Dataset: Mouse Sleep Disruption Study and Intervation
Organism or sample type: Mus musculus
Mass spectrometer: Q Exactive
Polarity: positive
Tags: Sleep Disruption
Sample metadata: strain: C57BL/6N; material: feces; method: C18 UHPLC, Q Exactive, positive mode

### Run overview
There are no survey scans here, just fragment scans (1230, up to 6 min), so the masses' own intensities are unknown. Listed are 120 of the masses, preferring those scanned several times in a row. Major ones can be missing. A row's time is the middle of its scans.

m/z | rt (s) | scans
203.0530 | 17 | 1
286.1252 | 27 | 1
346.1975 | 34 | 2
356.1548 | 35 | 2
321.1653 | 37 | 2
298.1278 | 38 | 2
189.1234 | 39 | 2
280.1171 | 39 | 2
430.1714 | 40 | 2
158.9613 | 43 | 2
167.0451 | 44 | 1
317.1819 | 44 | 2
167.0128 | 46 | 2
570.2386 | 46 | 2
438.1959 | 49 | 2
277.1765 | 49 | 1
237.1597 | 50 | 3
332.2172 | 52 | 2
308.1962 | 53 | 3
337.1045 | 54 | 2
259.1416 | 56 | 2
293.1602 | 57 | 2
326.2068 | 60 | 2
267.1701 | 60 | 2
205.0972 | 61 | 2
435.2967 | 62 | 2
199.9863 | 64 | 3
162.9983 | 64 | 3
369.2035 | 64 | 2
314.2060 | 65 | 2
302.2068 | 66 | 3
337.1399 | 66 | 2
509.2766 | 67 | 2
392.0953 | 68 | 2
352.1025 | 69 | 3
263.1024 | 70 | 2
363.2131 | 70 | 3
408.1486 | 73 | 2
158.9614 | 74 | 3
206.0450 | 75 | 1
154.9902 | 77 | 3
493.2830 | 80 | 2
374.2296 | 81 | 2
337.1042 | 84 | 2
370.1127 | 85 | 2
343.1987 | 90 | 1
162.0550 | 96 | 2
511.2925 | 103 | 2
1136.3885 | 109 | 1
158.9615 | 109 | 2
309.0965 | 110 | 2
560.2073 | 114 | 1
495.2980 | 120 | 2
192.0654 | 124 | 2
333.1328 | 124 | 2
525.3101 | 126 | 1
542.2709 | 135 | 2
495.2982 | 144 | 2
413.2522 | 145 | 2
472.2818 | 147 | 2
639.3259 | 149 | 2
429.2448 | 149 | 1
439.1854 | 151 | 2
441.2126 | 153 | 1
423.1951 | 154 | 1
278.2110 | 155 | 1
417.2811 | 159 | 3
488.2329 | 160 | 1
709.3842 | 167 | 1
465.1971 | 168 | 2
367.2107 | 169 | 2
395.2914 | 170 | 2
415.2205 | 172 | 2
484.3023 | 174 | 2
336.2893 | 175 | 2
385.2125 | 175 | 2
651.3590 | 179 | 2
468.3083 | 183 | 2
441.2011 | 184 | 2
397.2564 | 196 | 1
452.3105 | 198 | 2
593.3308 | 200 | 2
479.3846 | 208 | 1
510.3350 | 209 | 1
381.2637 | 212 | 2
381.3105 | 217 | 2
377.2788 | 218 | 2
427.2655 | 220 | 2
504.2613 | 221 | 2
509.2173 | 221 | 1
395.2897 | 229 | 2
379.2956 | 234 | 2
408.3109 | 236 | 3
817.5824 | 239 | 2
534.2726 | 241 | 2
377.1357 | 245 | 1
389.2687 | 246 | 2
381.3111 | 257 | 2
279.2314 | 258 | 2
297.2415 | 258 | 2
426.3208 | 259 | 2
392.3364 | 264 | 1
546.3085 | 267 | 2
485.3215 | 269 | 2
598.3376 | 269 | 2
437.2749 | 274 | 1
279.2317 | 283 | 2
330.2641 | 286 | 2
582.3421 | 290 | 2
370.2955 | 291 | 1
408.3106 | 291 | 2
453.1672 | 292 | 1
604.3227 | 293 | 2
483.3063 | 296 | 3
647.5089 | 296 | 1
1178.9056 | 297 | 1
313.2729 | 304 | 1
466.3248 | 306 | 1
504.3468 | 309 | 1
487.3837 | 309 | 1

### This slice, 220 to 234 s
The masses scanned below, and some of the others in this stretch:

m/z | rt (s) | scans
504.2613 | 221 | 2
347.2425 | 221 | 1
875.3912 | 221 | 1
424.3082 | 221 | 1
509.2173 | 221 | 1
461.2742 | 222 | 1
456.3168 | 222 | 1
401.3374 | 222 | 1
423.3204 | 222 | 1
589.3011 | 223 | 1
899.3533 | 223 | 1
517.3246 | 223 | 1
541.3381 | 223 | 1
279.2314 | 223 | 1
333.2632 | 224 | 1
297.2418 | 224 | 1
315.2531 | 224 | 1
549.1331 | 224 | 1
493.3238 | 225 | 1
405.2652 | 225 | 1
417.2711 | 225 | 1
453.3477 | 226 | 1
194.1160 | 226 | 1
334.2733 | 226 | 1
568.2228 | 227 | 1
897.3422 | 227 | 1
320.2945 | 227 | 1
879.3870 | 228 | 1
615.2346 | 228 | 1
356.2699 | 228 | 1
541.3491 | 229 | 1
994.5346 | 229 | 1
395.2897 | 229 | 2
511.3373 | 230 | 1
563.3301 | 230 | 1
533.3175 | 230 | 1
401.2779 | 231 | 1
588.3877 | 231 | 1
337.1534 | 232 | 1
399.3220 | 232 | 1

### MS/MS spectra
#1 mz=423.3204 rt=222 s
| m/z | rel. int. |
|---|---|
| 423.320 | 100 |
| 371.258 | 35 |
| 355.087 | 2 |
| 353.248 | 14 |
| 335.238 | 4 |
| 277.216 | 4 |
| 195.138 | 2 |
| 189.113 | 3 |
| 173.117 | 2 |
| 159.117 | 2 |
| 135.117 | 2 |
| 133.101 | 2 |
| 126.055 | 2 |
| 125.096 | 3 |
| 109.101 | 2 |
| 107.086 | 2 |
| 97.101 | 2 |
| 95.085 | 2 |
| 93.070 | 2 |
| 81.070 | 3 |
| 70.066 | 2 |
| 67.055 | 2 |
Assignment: Small ions: 159.117 C12H15+, 135.117 C10H15+, 133.101 C10H13+, 126.055 C6H8NO2+, 125.096 C8H13O+, 109.101 C8H13+, 107.086 C8H11+, 97.101 C7H13+, 95.085 C7H11+, 93.070 C7H9+, 81.070 C6H9+, 70.066 C4H8N+, 67.055 C5H7+. Formula candidates: C24H43N2O4+, score 0.12.

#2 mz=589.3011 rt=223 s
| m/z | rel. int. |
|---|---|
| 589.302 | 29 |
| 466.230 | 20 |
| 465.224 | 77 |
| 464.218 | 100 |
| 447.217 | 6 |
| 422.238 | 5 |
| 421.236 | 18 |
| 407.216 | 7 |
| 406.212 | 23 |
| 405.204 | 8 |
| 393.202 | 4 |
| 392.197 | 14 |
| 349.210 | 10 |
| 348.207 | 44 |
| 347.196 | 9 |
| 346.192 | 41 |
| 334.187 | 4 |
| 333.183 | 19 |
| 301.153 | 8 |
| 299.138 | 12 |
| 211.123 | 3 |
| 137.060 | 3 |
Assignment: C33H41N4O6+; most likely C33H40N4O6 as [M+H]+. No structure assigned. Class: Tetrapyrroles and derivatives.
Peaks:
  299.138 C17H19N2O3+
  301.153 C17H21N2O3+
  333.183 C21H23N3O+•
  346.192 C22H24N3O+
  348.207 C22H26N3O+
  392.197 C23H26N3O3+
  406.212 C24H28N3O3+
  421.236 C27H33O4+
  447.217 C28H31O5+
  464.218 C26H30N3O5+
  465.224 C26H31N3O5+•
  589.302 C33H41N4O6+ (precursor)
Ranked candidates for C33H40N4O6 [M+H]+:
  10% CC=C1C(=CC2=NC(=Cc3[nH]c(CC4NC(=O)C(CC)=C4C)c(C)c3CCC(=O)O)C(CCC(=O)O)=C2C)NC(=O)C1C (in silico)
  90% something else

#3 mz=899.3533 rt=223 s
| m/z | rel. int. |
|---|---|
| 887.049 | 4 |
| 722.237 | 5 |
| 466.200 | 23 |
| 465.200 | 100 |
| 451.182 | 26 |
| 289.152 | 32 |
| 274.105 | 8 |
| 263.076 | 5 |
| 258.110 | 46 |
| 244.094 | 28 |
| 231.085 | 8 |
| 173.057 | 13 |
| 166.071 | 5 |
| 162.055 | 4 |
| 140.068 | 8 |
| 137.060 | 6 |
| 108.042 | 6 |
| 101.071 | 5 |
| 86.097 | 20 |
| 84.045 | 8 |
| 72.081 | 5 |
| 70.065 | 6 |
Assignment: Small ions: 101.071 C4H9N2O+, 86.097 C5H12N+, 84.045 C4H6NO+, 72.081 C4H10N+, 70.065 C4H8N+.

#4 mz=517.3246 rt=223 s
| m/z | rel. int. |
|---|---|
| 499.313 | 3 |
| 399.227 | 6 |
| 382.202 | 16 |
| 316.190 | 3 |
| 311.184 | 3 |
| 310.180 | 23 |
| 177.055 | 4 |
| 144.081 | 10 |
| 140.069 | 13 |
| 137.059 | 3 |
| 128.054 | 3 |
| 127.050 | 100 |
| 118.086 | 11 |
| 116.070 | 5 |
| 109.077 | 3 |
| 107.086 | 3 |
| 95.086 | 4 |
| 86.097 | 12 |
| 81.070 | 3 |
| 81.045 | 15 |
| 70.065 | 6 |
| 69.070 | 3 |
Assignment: Small ions: 144.081 C10H10N+, 127.050 C5H7N2O2+, 118.086 C5H12NO2+, 116.070 C5H10NO2+, 86.097 C5H12N+, 81.045 C4H5N2+, 70.065 C4H8N+.

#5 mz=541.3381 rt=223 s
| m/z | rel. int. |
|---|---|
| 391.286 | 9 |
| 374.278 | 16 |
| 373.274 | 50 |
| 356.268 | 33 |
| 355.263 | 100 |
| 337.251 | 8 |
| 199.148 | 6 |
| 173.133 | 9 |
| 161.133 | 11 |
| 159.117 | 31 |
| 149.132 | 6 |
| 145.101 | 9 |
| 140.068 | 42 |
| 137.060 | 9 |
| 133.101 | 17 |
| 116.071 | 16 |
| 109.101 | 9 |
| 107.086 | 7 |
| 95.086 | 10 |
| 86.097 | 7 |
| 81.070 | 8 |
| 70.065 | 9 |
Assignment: Ion formula probably C29H49O9+. This scan alone may not settle the call.

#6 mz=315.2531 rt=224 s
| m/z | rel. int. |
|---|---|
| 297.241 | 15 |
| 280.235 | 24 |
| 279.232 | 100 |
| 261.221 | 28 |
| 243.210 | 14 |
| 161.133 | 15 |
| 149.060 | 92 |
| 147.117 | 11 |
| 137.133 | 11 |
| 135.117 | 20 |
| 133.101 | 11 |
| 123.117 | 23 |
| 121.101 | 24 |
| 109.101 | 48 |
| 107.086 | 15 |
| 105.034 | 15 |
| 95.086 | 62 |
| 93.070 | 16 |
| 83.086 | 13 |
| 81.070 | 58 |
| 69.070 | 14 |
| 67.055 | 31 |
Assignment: A weak lead: FA 18:1;O2, C18H34O4, [M+H]+.
Peaks:
  67.055 C5H7+
  69.070 C5H9+
  81.070 C6H9+
  83.086 C6H11+
  93.070 C7H9+
  95.086 C7H11+
  105.034 C7H5O+
  107.086 C8H11+
  109.101 C8H13+
  121.101 C9H13+
  123.117 C9H15+
  133.101 C10H13+
  135.117 C10H15+
  137.133 C10H17+
  147.117 C11H15+
  161.133 C12H17+
  243.210 C18H27+
  261.221 C18H29O+ loss of 3 H2O
  279.232 C18H31O2+ loss of 2 H2O
  297.241 C18H33O3+ loss of H2O

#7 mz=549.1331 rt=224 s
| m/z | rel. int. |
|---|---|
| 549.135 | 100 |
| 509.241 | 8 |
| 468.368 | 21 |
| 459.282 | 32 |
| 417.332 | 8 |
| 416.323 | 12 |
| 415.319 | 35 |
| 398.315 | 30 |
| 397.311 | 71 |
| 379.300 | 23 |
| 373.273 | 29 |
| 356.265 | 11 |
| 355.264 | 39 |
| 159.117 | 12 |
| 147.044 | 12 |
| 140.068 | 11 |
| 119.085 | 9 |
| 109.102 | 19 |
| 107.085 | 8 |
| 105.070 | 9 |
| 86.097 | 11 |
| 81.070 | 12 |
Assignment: Small ions: 159.117 C12H15+, 119.085 C9H11+, 109.102 C8H13+, 107.085 C8H11+, 105.070 C8H9+, 86.097 C5H12N+, 81.070 C6H9+.

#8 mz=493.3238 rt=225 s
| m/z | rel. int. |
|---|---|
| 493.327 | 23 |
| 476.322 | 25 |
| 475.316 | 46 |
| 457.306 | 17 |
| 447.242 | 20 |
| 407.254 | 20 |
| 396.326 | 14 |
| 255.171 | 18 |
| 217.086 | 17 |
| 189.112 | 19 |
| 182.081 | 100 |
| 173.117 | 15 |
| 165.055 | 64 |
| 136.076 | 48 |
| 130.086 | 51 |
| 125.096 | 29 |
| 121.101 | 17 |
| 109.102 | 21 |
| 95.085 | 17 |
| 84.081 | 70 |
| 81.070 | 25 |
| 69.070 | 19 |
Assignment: C27H45N2O6+; most likely C27H44N2O6 as [M+H]+. No structure assigned.
Peaks:
  69.070 C5H9+
  81.070 C6H9+
  84.081 C5H10N+
  95.085 C7H11+
  109.102 C8H13+
  121.101 C9H13+
  125.096 C8H13O+
  130.086 C6H12NO2+
  136.076 C8H10NO+
  165.055 C9H9O3+
  173.117 C9H17O3+
  182.081 C9H12NO3+
  189.112 C9H17O4+
  217.086 C13H13O3+
  255.171 C13H23N2O3+
  407.254 C22H35N2O5+ loss of C5H10O
  457.306 C27H41N2O4+ loss of 2 H2O
  475.316 C27H43N2O5+ loss of H2O
  493.327 C27H45N2O6+ (precursor)

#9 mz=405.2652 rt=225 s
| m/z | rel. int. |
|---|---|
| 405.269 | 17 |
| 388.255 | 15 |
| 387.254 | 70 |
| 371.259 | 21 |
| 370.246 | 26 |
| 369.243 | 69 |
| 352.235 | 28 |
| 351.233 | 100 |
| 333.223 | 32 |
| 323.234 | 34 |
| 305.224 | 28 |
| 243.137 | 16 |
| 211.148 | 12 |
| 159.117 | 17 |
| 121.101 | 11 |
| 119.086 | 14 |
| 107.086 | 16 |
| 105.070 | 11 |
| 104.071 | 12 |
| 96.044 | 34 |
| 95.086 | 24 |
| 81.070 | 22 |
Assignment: C24H37O5+; most likely C24H36O5 as [M+H]+. No structure assigned.
Peaks:
  81.070 C6H9+
  95.086 C7H11+
  105.070 C8H9+
  107.086 C8H11+
  119.086 C9H11+
  121.101 C9H13+
  159.117 C12H15+
  211.148 C16H19+
  243.137 C16H19O2+
  333.223 C24H29O+
  351.233 C24H31O2+ loss of 3 H2O
  369.243 C24H33O3+ loss of 2 H2O
  387.254 C24H35O4+ loss of H2O
Ranked candidates for C24H36O5 [M+H]+:
  15% 12alpha-hydroxy-3,7-diketocholanic acid, CC(CCC(=O)O)C1CCC2C3C(=O)CC4CC(=O)CCC4(C)C3CC(O)C12C
  9% 3alpha,12alpha-Dihydroxy-6-oxo-5beta-chol-7-en-24-oic Acid, CC(CCC(=O)O)C1CCC2C3=CC(=O)C4CC(O)CCC4(C)C3CC(O)C21C
  4% 6,7-diketolithocholic acid, CC(CCC(=O)O)C1CCC2C3C(=O)C(=O)C4CC(O)CCC4(C)C3CCC12C
  4% 3alpha-Hydroxy-1,7-dioxo-5beta-cholan-24-oic Acid, CC(CCC(=O)O)C1CCC2C3C(=O)CC4CC(O)CC(=O)C4(C)C3CCC12C
  3% 2beta,3beta-Dihydroxy-6-oxo-5alpha-chol-7-en-24-oic acid, CC(CCC(=O)O)C1CCC2C3=CC(=O)C4CC(O)C(O)CC4(C)C3CCC21C
  65% something else

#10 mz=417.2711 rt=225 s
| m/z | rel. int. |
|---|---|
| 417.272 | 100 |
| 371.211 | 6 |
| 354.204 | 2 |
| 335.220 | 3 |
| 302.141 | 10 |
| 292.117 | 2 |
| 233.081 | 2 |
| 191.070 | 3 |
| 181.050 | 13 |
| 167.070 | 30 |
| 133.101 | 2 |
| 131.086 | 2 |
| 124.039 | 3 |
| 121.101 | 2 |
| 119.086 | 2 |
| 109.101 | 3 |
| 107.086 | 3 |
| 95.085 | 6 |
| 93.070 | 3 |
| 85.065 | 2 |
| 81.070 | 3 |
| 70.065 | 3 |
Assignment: Ion formula probably C22H38N2NaO4+. This ion alone may not settle the call.
Peaks:
  70.065 C4H8N+
  81.070 C6H9+
  85.065 C5H9O+
  93.070 C7H9+
  95.085 C7H11+
  107.086 C8H11+
  109.101 C8H13+
  119.086 C9H11+
  121.101 C9H13+
  124.039 C6H6NO2+
  131.086 C10H11+
  133.101 C10H13+
  167.070 C9H11O3+
  181.050 C9H9O4+
  191.070 C11H11O3+
  335.220 C18H32NaO4+ loss of C4H6N2
  417.272 C22H38N2NaO4+ (precursor)

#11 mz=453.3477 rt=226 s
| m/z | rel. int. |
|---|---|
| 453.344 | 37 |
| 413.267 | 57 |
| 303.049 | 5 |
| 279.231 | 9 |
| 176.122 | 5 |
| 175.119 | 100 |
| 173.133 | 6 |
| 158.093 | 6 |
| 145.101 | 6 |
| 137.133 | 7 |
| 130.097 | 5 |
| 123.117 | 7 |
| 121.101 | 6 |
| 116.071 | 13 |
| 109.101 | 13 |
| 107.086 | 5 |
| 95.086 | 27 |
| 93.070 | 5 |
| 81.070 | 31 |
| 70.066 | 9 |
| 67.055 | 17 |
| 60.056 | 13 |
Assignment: Small ions: 173.133 C13H17+, 145.101 C11H13+, 137.133 C10H17+, 130.097 C5H12N3O+, 123.117 C9H15+, 121.101 C9H13+, 116.071 C5H10NO2+, 109.101 C8H13+, 107.086 C8H11+, 95.086 C7H11+, 93.070 C7H9+, 81.070 C6H9+, 70.066 C4H8N+, 67.055 C5H7+.

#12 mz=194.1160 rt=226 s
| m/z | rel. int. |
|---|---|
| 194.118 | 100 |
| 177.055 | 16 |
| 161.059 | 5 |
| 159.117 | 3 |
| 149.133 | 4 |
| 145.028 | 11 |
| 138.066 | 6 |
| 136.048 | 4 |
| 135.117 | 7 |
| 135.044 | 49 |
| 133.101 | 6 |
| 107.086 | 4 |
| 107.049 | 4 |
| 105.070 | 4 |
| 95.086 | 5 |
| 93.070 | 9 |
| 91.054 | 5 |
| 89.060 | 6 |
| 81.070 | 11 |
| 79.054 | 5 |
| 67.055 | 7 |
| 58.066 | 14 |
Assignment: Small ions: 138.066 C6H8N3O+, 135.117 C10H15+, 133.101 C10H13+, 107.086 C8H11+, 107.049 C7H7O+, 105.070 C8H9+, 95.086 C7H11+, 93.070 C7H9+, 91.054 C7H7+, 89.060 C4H9O2+, 81.070 C6H9+, 79.054 C6H7+, 67.055 C5H7+, 58.066 C3H8N+.

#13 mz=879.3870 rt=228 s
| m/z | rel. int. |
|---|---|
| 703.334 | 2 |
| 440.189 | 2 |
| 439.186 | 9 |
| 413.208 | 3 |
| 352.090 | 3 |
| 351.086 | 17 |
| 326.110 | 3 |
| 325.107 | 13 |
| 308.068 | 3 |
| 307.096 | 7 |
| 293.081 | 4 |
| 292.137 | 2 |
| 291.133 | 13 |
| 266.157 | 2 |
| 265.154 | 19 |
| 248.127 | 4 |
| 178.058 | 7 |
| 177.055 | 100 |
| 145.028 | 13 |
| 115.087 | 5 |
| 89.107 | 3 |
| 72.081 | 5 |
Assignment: Ion formula probably C48H55N4O12+.
Peaks:
  72.081 C4H10N+
  115.087 C5H11N2O+
  145.028 C9H5O2+
  177.055 C10H9O3+
  248.127 C14H18NO3+
  265.154 C14H21N2O3+
  291.133 C15H19N2O4+
  307.096 C19H15O4+
  439.186 C24H27N2O6+

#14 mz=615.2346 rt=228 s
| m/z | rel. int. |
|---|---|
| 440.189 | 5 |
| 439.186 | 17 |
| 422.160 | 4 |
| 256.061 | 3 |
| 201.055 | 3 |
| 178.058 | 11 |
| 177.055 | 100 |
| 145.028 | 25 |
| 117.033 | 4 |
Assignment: Ion formula probably C34H35N2O9+.
Peaks:
  117.033 C8H5O+
  145.028 C9H5O2+
  177.055 C10H9O3+
  439.186 C24H27N2O6+

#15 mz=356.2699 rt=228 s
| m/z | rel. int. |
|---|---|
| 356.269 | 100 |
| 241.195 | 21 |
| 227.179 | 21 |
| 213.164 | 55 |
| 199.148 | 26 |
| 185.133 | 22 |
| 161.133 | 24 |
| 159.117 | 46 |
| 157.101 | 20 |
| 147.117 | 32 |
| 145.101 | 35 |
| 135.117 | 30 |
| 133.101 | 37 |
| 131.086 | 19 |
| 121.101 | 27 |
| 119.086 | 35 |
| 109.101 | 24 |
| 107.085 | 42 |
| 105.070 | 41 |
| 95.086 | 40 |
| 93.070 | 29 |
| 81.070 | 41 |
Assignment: Formula candidates: C22H34N3O+, score 0.54. The first would be C22H33N3O as [M+H]+. Assuming C22H34N3O+: assigned product ions: 241.195 C18H25+, 227.179 C17H23+, 213.164 C16H21+, 199.148 C15H19+, 185.133 C14H17+, 161.133 C12H17+, 159.117 C12H15+, 157.101 C12H13+, 147.117 C11H15+, 145.101 C11H13+, 135.117 C10H15+, 133.101 C10H13+, 131.086 C10H11+, 121.101 C9H13+, 119.086 C9H11+, 109.101 C8H13+, 107.085 C8H11+, 105.070 C8H9+, 95.086 C7H11+, 93.070 C7H9+, 81.070 C6H9+.

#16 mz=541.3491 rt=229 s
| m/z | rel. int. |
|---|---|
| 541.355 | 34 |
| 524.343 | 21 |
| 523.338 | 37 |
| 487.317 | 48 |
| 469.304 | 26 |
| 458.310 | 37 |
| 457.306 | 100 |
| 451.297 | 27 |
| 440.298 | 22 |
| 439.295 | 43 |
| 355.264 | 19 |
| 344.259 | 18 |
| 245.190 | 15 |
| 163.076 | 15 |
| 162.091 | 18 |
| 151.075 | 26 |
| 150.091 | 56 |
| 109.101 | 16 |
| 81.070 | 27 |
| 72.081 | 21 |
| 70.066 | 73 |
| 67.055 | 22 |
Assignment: Ion formula probably C28H49N2O8+.
Peaks:
  67.055 C5H7+
  70.066 C4H8N+
  72.081 C4H10N+
  81.070 C6H9+
  109.101 C8H13+
  150.091 C9H12NO+
  151.075 C9H11O2+
  162.091 C10H12NO+
  163.076 C10H11O2+
  245.190 C17H25O+
  344.259 C22H34NO2+
  439.295 C27H39N2O3+
  451.297 C28H39N2O3+
  457.306 C27H41N2O4+
  469.304 C25H43NO7+•
  487.317 C28H43N2O5+ loss of 3 H2O
  523.338 C28H47N2O7+ loss of H2O

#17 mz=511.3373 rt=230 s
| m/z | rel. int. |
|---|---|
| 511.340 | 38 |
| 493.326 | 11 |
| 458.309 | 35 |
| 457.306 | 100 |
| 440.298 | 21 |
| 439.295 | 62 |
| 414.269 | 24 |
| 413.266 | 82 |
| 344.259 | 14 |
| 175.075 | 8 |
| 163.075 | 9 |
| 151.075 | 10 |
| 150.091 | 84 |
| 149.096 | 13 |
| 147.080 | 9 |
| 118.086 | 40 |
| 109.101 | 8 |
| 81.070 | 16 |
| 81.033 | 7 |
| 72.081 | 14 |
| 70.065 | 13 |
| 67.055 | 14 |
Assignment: C27H47N2O7+; most likely C27H46N2O7 as [M+H]+. No structure assigned. This scan alone may not settle the call.
Peaks:
  67.055 C5H7+
  70.065 C4H8N+
  72.081 C4H10N+
  81.033 C5H5O+
  81.070 C6H9+
  109.101 C8H13+
  118.086 C5H12NO2+
  147.080 C10H11O+
  149.096 C10H13O+
  150.091 C9H12NO+
  151.075 C9H11O2+
  163.075 C10H11O2+
  175.075 C11H11O2+
  344.259 C22H34NO2+
  413.266 C21H37N2O6+ loss of C6H10O
  439.295 C27H39N2O3+
  457.306 C27H41N2O4+ loss of 3 H2O
  493.326 C27H45N2O6+ loss of H2O
  511.340 C27H47N2O7+ (precursor)

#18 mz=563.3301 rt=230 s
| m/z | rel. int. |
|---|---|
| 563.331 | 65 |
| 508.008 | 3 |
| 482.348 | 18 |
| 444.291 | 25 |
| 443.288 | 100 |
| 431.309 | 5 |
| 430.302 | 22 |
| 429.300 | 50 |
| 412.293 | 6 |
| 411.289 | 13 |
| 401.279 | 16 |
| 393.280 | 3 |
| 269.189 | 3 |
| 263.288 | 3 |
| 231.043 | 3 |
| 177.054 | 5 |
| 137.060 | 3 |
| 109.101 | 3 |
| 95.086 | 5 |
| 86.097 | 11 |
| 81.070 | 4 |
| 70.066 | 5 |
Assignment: Precursor loses C6H10O5 to 401.279. Small ions: 95.086 C7H11+, 86.097 C5H12N+, 70.066 C4H8N+. Formula candidates: C28H48N2NaO8+, score 0.11.

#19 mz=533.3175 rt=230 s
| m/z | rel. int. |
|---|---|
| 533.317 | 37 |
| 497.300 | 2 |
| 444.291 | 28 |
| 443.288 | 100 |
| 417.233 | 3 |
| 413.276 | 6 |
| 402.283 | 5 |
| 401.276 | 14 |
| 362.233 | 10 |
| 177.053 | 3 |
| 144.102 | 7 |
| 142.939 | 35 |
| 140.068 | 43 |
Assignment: Comes out with scan 17, and the two masses fit one molecule, C27H46N2O7, as [M+H]+ there and [M+Na]+ here. Without that clue: Precursor loses C5H8O4 to 401.276. Small ions: 144.102 C7H14NO2+.

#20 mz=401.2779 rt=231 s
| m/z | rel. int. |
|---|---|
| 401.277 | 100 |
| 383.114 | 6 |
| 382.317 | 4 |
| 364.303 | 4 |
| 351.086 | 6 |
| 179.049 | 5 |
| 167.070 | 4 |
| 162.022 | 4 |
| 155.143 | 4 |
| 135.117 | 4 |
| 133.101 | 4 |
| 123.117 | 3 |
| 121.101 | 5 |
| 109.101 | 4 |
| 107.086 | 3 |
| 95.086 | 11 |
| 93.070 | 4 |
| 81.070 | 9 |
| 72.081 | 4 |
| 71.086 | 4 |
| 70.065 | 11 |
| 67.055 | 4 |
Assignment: C22H38N2NaO3+; most likely C22H38N2O3 as [M+Na]+. No structure assigned. This ion alone may not settle the call.
Peaks:
  67.055 C5H7+
  70.065 C4H8N+
  71.086 C5H11+
  72.081 C4H10N+
  81.070 C6H9+
  93.070 C7H9+
  95.086 C7H11+
  107.086 C8H11+
  109.101 C8H13+
  121.101 C9H13+
  123.117 C9H15+
  133.101 C10H13+
  135.117 C10H15+
  155.143 C10H19O+
  167.070 C9H11O3+
  401.277 C22H38N2NaO3+ (precursor)

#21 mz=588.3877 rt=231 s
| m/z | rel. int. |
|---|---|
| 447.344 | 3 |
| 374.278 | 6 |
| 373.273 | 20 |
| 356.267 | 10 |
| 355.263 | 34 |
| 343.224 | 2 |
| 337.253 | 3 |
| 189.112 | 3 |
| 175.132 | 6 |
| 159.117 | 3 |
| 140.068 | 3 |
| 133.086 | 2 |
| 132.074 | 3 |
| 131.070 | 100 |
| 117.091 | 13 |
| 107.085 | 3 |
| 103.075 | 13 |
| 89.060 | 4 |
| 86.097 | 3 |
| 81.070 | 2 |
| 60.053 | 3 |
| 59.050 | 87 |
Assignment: Small ions: 131.070 C6H11O3+, 117.091 C6H13O2+, 103.075 C5H11O2+, 59.050 C3H7O+.

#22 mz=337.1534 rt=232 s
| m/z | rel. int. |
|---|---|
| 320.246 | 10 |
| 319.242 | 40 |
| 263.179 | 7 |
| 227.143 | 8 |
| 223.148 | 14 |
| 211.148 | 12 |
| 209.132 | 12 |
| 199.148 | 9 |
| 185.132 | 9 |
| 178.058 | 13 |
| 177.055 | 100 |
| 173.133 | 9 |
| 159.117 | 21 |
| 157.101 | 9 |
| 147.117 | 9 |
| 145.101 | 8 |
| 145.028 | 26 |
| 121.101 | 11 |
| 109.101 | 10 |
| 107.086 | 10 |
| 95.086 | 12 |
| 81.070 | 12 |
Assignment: [M+H]+ of C20H20N2O3; best candidate, uncertain: COc1cc(C=CC(=O)NCCc2c[nH]c3ccccc23)ccc1O.
Peaks:
  81.070 C6H9+
  95.086 C7H11+
  107.086 C8H11+
  109.101 C8H13+
  121.101 C9H13+
  145.028 C9H5O2+
  145.101 C11H13+
  147.117 C11H15+
  157.101 C12H13+
  159.117 C12H15+
  173.133 C13H17+
  177.055 C10H9O3+
  185.132 C14H17+
  209.132 C16H17+
  211.148 C16H19+
  223.148 C17H19+
  227.143 C16H19O+
Ranked candidates for C20H20N2O3 [M+H]+:
  55% COc1cc(C=CC(=O)NCCc2c[nH]c3ccccc23)ccc1O
  45% something else

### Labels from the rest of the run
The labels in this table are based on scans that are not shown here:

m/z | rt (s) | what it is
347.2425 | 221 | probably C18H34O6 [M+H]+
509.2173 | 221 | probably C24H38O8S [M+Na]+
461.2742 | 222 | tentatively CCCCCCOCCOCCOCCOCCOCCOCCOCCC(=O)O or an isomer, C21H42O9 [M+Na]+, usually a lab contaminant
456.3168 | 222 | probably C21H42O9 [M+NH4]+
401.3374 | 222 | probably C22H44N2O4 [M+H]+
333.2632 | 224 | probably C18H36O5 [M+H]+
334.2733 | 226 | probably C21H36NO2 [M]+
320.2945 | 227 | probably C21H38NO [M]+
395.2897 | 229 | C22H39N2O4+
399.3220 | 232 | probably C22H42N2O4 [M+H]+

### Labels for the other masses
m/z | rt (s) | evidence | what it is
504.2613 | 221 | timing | probably [M+NH4]+ of the molecule that gives 509.2173 (C24H38O8S)
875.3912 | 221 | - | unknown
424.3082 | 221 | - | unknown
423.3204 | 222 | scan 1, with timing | probably [M+Na]+ of the molecule that gives 401.3374 (C22H44N2O4)
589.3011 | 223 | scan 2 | probably C33H40N4O6 [M+H]+
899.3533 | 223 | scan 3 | unknown
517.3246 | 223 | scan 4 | unknown
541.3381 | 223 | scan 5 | tentatively C29H49O9+
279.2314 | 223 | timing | probably [M+H-2H2O]+ of the molecule that gives 315.2531 (tentatively FA 18:1;O2)
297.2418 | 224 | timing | probably [M+H-H2O]+ of the molecule that gives 315.2531 (tentatively FA 18:1;O2)
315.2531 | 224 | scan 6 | tentatively FA 18:1;O2, C18H34O4 [M+H]+
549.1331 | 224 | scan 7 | unknown
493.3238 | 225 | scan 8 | probably C27H44N2O6 [M+H]+
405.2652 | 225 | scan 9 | probably C24H36O5 [M+H]+
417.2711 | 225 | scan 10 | tentatively C22H38N2NaO4+
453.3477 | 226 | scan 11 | unknown
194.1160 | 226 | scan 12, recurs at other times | unknown (perhaps background, or a peak's tail)
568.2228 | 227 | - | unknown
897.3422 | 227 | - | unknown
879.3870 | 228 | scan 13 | tentatively C48H55N4O12+
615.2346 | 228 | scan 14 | tentatively C34H35N2O9+
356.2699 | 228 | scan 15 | unknown
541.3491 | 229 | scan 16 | tentatively C28H49N2O8+
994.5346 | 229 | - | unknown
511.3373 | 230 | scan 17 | probably C27H46N2O7 [M+H]+
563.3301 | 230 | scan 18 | unknown
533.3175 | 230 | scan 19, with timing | probably [M+Na]+ of the molecule that gives 511.3373 (C27H46N2O7)
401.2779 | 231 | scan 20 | probably C22H38N2O3 [M+Na]+
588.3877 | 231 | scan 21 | unknown
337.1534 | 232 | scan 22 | tentatively COc1cc(C=CC(=O)NCCc2c[nH]c3ccccc23)ccc1O, C20H20N2O3 [M+H]+

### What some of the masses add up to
- At 221 s, 2 masses probably come from one molecule, C24H38O8S: 509.2173 [M+Na]+ and 504.2613 [M+NH4]+.
- At 222 s, 2 masses probably come from one molecule, C22H44N2O4: 401.3374 [M+H]+ and 423.3204 [M+Na]+.
- At 224 s, 3 masses probably come from one molecule, tentatively FA 18:1;O2 (C18H34O4): 315.2531 [M+H]+, 297.2418 [M+H-H2O]+ and 279.2314 [M+H-2H2O]+.
- At 230 s, 2 masses probably come from one molecule, C27H46N2O7: 511.3373 [M+H]+ and 533.3175 [M+Na]+.